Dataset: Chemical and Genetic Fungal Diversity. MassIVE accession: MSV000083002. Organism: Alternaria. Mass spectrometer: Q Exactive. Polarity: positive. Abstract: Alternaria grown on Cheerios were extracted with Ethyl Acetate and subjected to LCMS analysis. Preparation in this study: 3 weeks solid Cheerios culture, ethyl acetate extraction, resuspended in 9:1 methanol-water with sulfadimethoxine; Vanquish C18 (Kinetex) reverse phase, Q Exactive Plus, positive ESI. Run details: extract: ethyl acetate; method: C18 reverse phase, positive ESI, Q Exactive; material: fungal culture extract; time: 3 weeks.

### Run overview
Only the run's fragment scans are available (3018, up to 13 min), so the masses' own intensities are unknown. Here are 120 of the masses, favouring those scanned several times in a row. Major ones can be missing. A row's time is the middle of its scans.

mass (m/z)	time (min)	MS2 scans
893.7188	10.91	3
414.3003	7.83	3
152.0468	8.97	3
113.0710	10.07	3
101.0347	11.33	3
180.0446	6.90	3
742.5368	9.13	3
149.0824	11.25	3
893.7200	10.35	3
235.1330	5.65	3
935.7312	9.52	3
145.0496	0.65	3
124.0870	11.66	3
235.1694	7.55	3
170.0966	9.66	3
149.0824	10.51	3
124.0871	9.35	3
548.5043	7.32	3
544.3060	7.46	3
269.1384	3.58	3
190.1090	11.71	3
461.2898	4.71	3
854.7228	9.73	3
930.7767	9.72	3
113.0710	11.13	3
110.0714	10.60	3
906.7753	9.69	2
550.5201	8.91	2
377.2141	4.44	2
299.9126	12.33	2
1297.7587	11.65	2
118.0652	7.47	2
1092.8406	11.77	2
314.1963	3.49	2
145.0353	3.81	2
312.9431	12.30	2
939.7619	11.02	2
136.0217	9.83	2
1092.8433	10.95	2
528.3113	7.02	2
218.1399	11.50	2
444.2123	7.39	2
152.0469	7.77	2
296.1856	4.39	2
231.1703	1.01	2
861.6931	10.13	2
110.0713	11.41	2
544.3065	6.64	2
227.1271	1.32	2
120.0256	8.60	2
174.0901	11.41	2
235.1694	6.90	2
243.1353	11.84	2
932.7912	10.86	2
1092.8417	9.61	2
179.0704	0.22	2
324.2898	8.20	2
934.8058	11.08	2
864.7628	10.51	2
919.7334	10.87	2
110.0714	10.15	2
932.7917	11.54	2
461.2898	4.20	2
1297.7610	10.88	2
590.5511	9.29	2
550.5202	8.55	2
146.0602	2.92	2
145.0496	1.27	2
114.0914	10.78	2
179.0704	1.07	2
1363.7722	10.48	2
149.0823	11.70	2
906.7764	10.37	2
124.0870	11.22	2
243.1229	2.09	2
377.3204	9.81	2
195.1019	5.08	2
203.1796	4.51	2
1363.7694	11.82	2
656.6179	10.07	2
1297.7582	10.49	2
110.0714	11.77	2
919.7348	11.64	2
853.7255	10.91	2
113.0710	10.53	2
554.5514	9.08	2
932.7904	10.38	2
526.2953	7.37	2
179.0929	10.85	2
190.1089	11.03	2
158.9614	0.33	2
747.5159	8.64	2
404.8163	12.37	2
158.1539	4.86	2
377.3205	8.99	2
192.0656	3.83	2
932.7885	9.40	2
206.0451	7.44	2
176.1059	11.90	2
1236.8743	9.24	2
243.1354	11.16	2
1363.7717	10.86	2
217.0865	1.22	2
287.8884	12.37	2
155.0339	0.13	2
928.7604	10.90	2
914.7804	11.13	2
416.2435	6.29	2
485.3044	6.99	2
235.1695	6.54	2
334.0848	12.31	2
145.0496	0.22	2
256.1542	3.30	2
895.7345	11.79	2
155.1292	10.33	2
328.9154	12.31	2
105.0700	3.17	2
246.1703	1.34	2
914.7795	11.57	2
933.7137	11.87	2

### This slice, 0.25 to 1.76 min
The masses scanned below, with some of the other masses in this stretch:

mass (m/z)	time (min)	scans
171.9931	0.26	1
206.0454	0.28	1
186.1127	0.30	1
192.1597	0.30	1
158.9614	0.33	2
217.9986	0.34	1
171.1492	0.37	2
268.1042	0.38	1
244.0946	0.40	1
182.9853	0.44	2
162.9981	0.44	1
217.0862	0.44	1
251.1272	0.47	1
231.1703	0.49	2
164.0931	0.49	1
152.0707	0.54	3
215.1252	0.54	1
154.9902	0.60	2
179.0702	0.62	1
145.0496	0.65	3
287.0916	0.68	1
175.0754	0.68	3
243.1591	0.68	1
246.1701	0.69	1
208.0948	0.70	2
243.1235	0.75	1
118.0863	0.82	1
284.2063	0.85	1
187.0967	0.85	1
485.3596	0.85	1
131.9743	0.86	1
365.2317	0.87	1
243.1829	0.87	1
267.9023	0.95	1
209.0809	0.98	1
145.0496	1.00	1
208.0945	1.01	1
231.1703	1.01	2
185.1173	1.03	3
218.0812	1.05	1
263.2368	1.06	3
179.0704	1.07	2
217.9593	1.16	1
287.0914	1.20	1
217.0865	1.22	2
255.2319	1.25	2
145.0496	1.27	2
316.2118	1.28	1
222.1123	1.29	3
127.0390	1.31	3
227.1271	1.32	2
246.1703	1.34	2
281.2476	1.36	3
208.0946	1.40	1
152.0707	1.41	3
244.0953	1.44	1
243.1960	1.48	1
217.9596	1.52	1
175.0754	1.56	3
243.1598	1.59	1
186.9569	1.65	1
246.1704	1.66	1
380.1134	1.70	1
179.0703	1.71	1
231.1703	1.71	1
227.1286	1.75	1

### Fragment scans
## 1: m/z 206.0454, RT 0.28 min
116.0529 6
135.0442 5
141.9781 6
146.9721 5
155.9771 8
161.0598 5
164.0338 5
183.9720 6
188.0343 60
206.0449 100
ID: Best ion formula, uncertain: C10H8NO4+.
Annotated peaks:
206.0449: C10H8NO4+ precursor
188.0343: C10H6NO3+ loss of H2O
164.0338: C8H6NO3+ loss of C2H2O
135.0442: C8H7O2+ loss of C2HNO2

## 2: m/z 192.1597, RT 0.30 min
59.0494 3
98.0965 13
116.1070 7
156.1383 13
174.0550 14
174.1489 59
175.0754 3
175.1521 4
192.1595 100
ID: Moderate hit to Triisopropanolamine, CC(O)CN(CC(C)O)CC(C)O; C9H21NO3 as [M+H]+. The formula is firmer than the structure.
Annotated peaks:
192.1595: C9H22NO3+ precursor
174.1489: C9H20NO2+ loss of H2O
156.1383: C9H18NO+ loss of 2 H2O
116.1070: C6H14NO+ loss of C3H8O2
98.0965: C6H12N+
59.0494: C3H7O+ loss of C6H15NO2

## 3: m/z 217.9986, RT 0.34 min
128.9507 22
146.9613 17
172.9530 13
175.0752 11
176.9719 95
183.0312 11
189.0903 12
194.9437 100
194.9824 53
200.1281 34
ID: Reads as iron adduct ion (FeC5H10N2O4+).

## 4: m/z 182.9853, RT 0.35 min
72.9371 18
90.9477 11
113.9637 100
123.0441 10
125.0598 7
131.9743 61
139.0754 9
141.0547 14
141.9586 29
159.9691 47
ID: Likely inorganic or metal-containing ion.

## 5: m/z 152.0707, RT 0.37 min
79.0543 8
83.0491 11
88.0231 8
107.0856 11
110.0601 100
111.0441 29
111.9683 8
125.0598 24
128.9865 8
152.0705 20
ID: C8H10NO2+; most likely C8H9NO2 as [M+H]+. No structure assigned.
Annotated peaks:
152.0705: C8H10NO2+ precursor
125.0598: C7H9O2+ loss of HCN
111.0441: C6H7O2+ loss of C2H3N
110.0601: C6H8NO+ loss of C2H2O
83.0491: C5H7O+ loss of C3H3NO
79.0543: C6H7+ loss of C2H3NO2
Structure candidates for C8H9NO2 [M+H]+, most likely first:
Acetaminophen, CC(=O)Nc1ccc(O)cc1 (0.34)
2-Acetamidophenol, CC(=O)Nc1ccccc1O (0.14)
3-Acetamidophenol, CC(=O)Nc1cccc(O)c1 (0.08)
not listed (0.44)

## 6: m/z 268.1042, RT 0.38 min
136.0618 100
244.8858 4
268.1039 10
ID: Likely Adenosine, Nc1ncnc2c1ncn2C1OC(CO)C(O)C1O or a close isomer (C10H13N5O4, [M+H]+). Likely class: Purine nucleosides.
Annotated peaks:
268.1039: C10H14N5O4+ precursor
136.0618: C5H6N5+ loss of C5H8O4
Structure candidates for C10H13N5O4 [M+H]+, most likely first:
Adenosine, Nc1ncnc2c1ncn2C1OC(CO)C(O)C1O (0.38)
not listed (0.62)

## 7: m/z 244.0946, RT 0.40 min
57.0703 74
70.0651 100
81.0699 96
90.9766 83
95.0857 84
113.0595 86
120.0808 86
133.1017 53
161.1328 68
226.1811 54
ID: Best ion formula, uncertain: C12H15NNaO3+. Another ion of the same compound would help confirm this.
Annotated peaks:
133.1017: C10H13+ loss of C2H2NNaO3
120.0808: C8H10N+ loss of C4H5NaO3
113.0595: C6H9O2+ loss of C6H6NNaO
95.0857: C7H11+ loss of C5H4NNaO3
81.0699: C6H9+ loss of C6H6NNaO3
70.0651: C4H8N+ loss of C8H7NaO3
57.0703: C4H9+ loss of C8H6NNaO3

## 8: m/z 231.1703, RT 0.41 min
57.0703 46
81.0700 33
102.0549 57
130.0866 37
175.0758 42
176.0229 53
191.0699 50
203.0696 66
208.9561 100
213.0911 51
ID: Ion formula C11H23N2O3+; adduct and structure open. A better scan would help confirm this.

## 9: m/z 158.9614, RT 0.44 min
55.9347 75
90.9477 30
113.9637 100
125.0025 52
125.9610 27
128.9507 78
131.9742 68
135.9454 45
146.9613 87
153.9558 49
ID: Likely salt cluster ion.

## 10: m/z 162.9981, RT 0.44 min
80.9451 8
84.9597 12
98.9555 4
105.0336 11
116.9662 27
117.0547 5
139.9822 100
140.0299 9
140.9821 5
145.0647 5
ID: Likely inorganic or metal-containing ion.

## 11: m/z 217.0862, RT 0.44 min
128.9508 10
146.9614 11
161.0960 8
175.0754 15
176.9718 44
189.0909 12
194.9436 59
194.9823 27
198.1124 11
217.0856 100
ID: Ion formula C13H13O3+; adduct and structure open. Another ion of the same compound would help confirm this.

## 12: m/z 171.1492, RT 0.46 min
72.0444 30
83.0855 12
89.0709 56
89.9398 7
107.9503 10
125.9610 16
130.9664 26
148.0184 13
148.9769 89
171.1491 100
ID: Best ion formula, uncertain: C9H19N2O+.

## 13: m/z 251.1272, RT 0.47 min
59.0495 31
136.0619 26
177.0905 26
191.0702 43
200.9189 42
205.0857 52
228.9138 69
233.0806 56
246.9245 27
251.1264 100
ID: Ion formula C14H19O4+; adduct and structure open.
Annotated peaks:
251.1264: C14H19O4+ precursor
205.0857: C12H13O3+ loss of C2H6O
191.0702: C11H11O3+ loss of C3H8O
177.0905: C11H13O2+ loss of C3H6O2
59.0495: C3H7O+ loss of C11H12O3

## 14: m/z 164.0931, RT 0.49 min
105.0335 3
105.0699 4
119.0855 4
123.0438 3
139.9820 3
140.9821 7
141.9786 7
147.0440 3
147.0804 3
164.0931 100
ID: Best ion formula, uncertain: C7H10N5+. This spectrum alone may not be enough to confirm it.

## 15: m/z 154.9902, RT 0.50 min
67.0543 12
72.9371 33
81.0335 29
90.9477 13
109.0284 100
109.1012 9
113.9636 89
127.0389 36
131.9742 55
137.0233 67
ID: Reads as iron adduct ion (FeC4H7N2O+).

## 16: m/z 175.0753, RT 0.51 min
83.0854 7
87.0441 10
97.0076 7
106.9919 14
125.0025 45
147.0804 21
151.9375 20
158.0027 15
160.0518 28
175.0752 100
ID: Precursor loses CO to 147.0804.

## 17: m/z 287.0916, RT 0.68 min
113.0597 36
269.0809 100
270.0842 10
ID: C16H15O5+; most likely C16H14O5 as [M+H]+. No structure assigned.
Annotated peaks:
269.0809: C16H13O4+ loss of H2O
113.0597: C6H9O2+ loss of C10H6O3

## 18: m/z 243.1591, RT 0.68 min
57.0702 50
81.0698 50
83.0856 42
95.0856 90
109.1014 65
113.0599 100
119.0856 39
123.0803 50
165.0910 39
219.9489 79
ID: C13H23O4+; most likely C13H22O4 as [M+H]+. No structure assigned.
Annotated peaks:
165.0910: C10H13O2+
123.0803: C8H11O+ loss of C5H12O3
119.0856: C9H11+
113.0599: C6H9O2+ loss of C7H14O2
109.1014: C8H13+ loss of C5H10O4
95.0856: C7H11+ loss of C6H12O4
83.0856: C6H11+ loss of C7H12O4
81.0698: C6H9+ loss of C7H14O4
57.0702: C4H9+ loss of C9H14O4

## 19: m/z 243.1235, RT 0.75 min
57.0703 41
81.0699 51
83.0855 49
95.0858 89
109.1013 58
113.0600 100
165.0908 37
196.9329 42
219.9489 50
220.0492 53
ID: Ion formula C12H19O5+; adduct and structure open. Another ion of the same compound would help confirm this.
Annotated peaks:
165.0908: C10H13O2+ loss of C2H6O3
113.0600: C6H9O2+ loss of C6H10O3
109.1013: C8H13+ loss of C4H6O5
95.0858: C7H11+ loss of C5H8O5
83.0855: C6H11+ loss of C6H8O5
81.0699: C6H9+ loss of C6H10O5
57.0703: C4H9+ loss of C8H10O5

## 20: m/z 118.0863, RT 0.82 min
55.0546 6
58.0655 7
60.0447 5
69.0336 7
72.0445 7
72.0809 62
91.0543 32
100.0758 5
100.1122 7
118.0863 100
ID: Ion formula C5H12NO2+; adduct and structure open.
Annotated peaks:
118.0863: C5H12NO2+ precursor
100.0758: C5H10NO+ loss of H2O
72.0809: C4H10N+ loss of CH2O2
72.0445: C3H6NO+ loss of C2H6O
69.0336: C4H5O+
60.0447: C2H6NO+ loss of C3H6O
58.0655: C3H8N+ loss of C2H4O2
55.0546: C4H7+ loss of CH5NO2

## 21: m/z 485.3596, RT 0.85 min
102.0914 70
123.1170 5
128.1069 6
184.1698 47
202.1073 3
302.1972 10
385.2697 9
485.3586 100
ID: C26H49N2O6+; most likely C26H48N2O6 as [M+H]+. No structure assigned. Likely class: Piperidines.
Annotated peaks:
485.3586: C26H49N2O6+ precursor
385.2697: C20H37N2O5+ loss of C6H12O
302.1972: C15H28NO5+ loss of C11H21NO
202.1073: C9H16NO4+
184.1698: C11H22NO+
128.1069: C7H14NO+
123.1170: C9H15+
102.0914: C5H12NO+
Structure candidates for C26H48N2O6 [M+H]+, most likely first:
CC1(C)CC(OC(=O)CCC(=O)OC2CC(C)(C)N(CCO)C(C)(C)C2)CC(C)(C)N1CCO (0.49)
CCON1C(C)(C)CC(OC(=O)CCC(=O)OC2CC(C)(C)N(OCC)C(C)(C)C2)CC1(C)C (0.05)
not listed (0.46)

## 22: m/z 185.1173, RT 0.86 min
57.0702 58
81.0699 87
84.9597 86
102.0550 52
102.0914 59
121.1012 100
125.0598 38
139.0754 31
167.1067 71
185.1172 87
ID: C10H17O3+; most likely C10H16O3 as [M+H]+. No structure assigned.
Annotated peaks:
185.1172: C10H17O3+ precursor
167.1067: C10H15O2+ loss of H2O
139.0754: C8H11O2+ loss of C2H6O
125.0598: C7H9O2+ loss of C3H8O
121.1012: C9H13+ loss of CH2O2 + H2O
81.0699: C6H9+ loss of C4H8O3
57.0702: C4H9+ loss of C6H8O3

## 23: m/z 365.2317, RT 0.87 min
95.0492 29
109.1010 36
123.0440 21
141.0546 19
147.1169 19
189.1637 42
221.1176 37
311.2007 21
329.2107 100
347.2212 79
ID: Ion formula C21H33O5+; adduct and structure open.
Annotated peaks:
347.2212: C21H31O4+ loss of H2O
329.2107: C21H29O3+ loss of 2 H2O
311.2007: C21H27O2+ loss of 3 H2O
221.1176: C13H17O3+ loss of C8H16O2
189.1637: C14H21+ loss of C7H12O5
147.1169: C11H15+
141.0546: C7H9O3+
123.0440: C7H7O2+
109.1010: C8H13+
95.0492: C6H7O+

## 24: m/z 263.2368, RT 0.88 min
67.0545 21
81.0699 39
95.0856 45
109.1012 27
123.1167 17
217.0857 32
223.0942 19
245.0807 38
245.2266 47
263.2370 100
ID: Ion formula C18H31O+; adduct and structure open.
Annotated peaks:
263.2370: C18H31O+ precursor
245.2266: C18H29+ loss of H2O
123.1167: C9H15+ loss of C9H16O
109.1012: C8H13+ loss of C10H18O
95.0856: C7H11+ loss of C11H20O
81.0699: C6H9+ loss of C12H22O
67.0545: C5H7+ loss of C13H24O

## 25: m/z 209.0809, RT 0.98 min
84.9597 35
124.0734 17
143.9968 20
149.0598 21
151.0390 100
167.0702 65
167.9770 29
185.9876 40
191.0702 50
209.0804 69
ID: C11H13O4+; most likely C11H12O4 as [M+H]+. No structure assigned.
Annotated peaks:
209.0804: C11H13O4+ precursor
191.0702: C11H11O3+ loss of H2O
167.0702: C9H11O3+ loss of C2H2O
151.0390: C8H7O3+ loss of C3H6O
149.0598: C9H9O2+ loss of C2H4O2

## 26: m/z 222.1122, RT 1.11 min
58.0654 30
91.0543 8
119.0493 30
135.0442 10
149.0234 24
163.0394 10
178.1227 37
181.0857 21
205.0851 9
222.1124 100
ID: Ion formula C12H16NO3+; adduct and structure open.
Annotated peaks:
222.1124: C12H16NO3+ precursor
205.0851: C12H13O3+ loss of NH3
181.0857: C10H13O3+ loss of C2H3N
178.1227: C11H16NO+ loss of CO2
163.0394: C9H7O3+ loss of C3H9N
149.0234: C8H5O3+ loss of C4H11N
135.0442: C8H7O2+ loss of C4H9NO
119.0493: C8H7O+ loss of C4H9NO2
91.0543: C7H7+ loss of C5H9NO3

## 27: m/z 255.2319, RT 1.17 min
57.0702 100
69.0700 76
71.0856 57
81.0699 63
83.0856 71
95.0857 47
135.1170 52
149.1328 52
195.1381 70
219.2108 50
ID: Ion formula C16H31O2+; adduct and structure open. Likely class: Fatty Acyls.
Annotated peaks:
219.2108: C16H27+ loss of 2 H2O
135.1170: C10H15+
95.0857: C7H11+ loss of C9H20O2
83.0856: C6H11+ loss of C10H20O2
81.0699: C6H9+ loss of C10H22O2
71.0856: C5H11+ loss of C11H20O2
69.0700: C5H9+ loss of C11H22O2
57.0702: C4H9+ loss of C12H22O2

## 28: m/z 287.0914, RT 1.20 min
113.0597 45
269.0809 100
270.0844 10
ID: C16H15O5+; most likely C16H14O5 as [M+H]+. No structure assigned.
Annotated peaks:
269.0809: C16H13O4+ loss of H2O
113.0597: C6H9O2+ loss of C10H6O3

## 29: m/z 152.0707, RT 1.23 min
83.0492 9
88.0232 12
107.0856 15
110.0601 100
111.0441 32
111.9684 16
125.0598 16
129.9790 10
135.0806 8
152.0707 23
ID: Ion formula C8H10NO2+; adduct and structure open.
Annotated peaks:
152.0707: C8H10NO2+ precursor
125.0598: C7H9O2+ loss of HCN
111.0441: C6H7O2+ loss of C2H3N
110.0601: C6H8NO+ loss of C2H2O
83.0492: C5H7O+ loss of C3H3NO

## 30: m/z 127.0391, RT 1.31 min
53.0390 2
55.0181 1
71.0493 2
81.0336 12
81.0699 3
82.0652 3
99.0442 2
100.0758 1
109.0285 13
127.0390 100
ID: Ion formula C6H7O3+; adduct and structure open.
Annotated peaks:
127.0390: C6H7O3+ precursor
109.0285: C6H5O2+ loss of H2O
99.0442: C5H7O2+ loss of CO
81.0336: C5H5O+ loss of CH2O2
71.0493: C4H7O+ loss of C2O2
55.0181: C3H3O+ loss of C3H4O2
53.0390: C4H5+ loss of C2H2O3

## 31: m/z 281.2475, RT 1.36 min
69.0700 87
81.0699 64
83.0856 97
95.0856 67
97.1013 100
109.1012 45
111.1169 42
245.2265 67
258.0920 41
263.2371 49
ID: Ion formula C18H33O2+; adduct and structure open. Likely class: Fatty Acyls.
Annotated peaks:
263.2371: C18H31O+ loss of H2O
245.2265: C18H29+ loss of 2 H2O
111.1169: C8H15+ loss of C10H18O2
109.1012: C8H13+ loss of C10H20O2
97.1013: C7H13+ loss of C11H20O2
95.0856: C7H11+ loss of C11H22O2
83.0856: C6H11+ loss of C12H22O2
81.0699: C6H9+
69.0700: C5H9+

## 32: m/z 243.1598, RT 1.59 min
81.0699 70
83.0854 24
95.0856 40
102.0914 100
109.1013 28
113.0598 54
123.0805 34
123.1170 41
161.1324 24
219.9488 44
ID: C13H23O4+; most likely C13H22O4 as [M+H]+. No structure assigned.
Annotated peaks:
161.1324: C12H17+
123.1170: C9H15+ loss of C4H8O4
123.0805: C8H11O+ loss of C5H12O3
113.0598: C6H9O2+ loss of C7H14O2
109.1013: C8H13+ loss of C5H10O4
95.0856: C7H11+ loss of C6H12O4
83.0854: C6H11+ loss of C7H12O4
81.0699: C6H9+ loss of C7H14O4

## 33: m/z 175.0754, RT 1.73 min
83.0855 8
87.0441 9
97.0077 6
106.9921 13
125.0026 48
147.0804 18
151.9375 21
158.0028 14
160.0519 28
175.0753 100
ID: Precursor loses CO to 147.0804.

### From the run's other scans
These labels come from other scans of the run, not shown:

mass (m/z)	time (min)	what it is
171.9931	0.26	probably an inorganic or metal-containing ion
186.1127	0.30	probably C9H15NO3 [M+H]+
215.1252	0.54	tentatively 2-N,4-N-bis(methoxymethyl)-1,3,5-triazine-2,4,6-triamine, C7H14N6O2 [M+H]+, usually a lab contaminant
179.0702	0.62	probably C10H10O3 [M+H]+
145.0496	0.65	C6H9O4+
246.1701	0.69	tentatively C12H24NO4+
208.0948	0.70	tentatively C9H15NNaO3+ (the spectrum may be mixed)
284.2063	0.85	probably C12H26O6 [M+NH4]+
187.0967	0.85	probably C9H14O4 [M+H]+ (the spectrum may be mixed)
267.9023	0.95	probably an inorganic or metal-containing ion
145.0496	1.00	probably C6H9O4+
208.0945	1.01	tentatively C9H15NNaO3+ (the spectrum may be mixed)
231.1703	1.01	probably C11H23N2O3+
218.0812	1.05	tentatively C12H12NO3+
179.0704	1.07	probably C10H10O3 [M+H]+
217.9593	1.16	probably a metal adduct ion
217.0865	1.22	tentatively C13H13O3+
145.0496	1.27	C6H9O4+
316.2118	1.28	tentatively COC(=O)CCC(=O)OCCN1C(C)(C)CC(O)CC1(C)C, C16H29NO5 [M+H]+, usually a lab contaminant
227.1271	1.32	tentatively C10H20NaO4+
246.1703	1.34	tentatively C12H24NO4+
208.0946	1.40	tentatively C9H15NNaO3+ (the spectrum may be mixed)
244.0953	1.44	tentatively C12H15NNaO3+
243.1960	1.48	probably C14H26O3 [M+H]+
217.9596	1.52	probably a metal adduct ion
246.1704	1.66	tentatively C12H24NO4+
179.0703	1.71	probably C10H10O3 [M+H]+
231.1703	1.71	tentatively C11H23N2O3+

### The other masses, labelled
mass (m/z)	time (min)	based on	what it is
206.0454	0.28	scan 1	tentatively C10H8NO4+
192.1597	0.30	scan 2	tentatively Triisopropanolamine or an isomer, C9H21NO3 [M+H]+, usually a lab contaminant
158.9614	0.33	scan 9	probably a salt cluster ion
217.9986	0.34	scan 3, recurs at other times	probably an iron adduct ion (perhaps background, or a peak's tail)
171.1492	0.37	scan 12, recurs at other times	tentatively C9H19N2O+ (perhaps background, or a peak's tail)
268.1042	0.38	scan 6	likely Adenosine or an isomer, C10H13N5O4 [M+H]+
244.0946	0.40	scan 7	tentatively C12H15NNaO3+
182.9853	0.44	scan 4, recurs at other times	probably an inorganic or metal-containing ion (perhaps background, or a peak's tail)
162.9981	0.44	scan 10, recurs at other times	probably an inorganic or metal-containing ion (perhaps background, or a peak's tail)
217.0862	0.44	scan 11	probably C13H13O3+
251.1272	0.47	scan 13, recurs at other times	C14H19O4+ (perhaps background, or a peak's tail)
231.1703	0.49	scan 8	probably C11H23N2O3+
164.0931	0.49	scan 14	tentatively C7H10N5+
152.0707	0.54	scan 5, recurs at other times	probably C8H9NO2 [M+H]+ (perhaps background, or a peak's tail)
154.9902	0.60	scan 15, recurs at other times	probably an iron adduct ion (perhaps background, or a peak's tail)
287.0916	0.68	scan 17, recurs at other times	probably C16H14O5 [M+H]+ (perhaps background, or a peak's tail)
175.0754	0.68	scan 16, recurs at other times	unknown (perhaps background, or a peak's tail)
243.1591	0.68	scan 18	probably C13H22O4 [M+H]+
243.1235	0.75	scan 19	probably C12H19O5+
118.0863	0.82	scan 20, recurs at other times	C5H12NO2+ (perhaps background, or a peak's tail)
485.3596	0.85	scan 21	probably C26H48N2O6 [M+H]+
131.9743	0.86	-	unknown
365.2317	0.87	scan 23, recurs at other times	C21H33O5+ (perhaps background, or a peak's tail)
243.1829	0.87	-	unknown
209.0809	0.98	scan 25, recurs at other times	probably C11H12O4 [M+H]+ (perhaps background, or a peak's tail)
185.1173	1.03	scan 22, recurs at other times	probably C10H16O3 [M+H]+ (perhaps background, or a peak's tail)
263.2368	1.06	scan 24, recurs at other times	C18H31O+ (perhaps background, or a peak's tail)
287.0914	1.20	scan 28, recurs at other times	probably C16H14O5 [M+H]+ (perhaps background, or a peak's tail)
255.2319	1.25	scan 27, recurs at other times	C16H31O2+ (perhaps background, or a peak's tail)
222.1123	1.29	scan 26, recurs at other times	C12H16NO3+ (perhaps background, or a peak's tail)
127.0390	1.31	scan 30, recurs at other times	C6H7O3+ (perhaps background, or a peak's tail)
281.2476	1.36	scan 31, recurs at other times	C18H33O2+ (perhaps background, or a peak's tail)
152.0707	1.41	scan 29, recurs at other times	C8H10NO2+ (perhaps background, or a peak's tail)
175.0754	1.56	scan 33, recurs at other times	unknown (perhaps background, or a peak's tail)
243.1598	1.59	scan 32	probably C13H22O4 [M+H]+
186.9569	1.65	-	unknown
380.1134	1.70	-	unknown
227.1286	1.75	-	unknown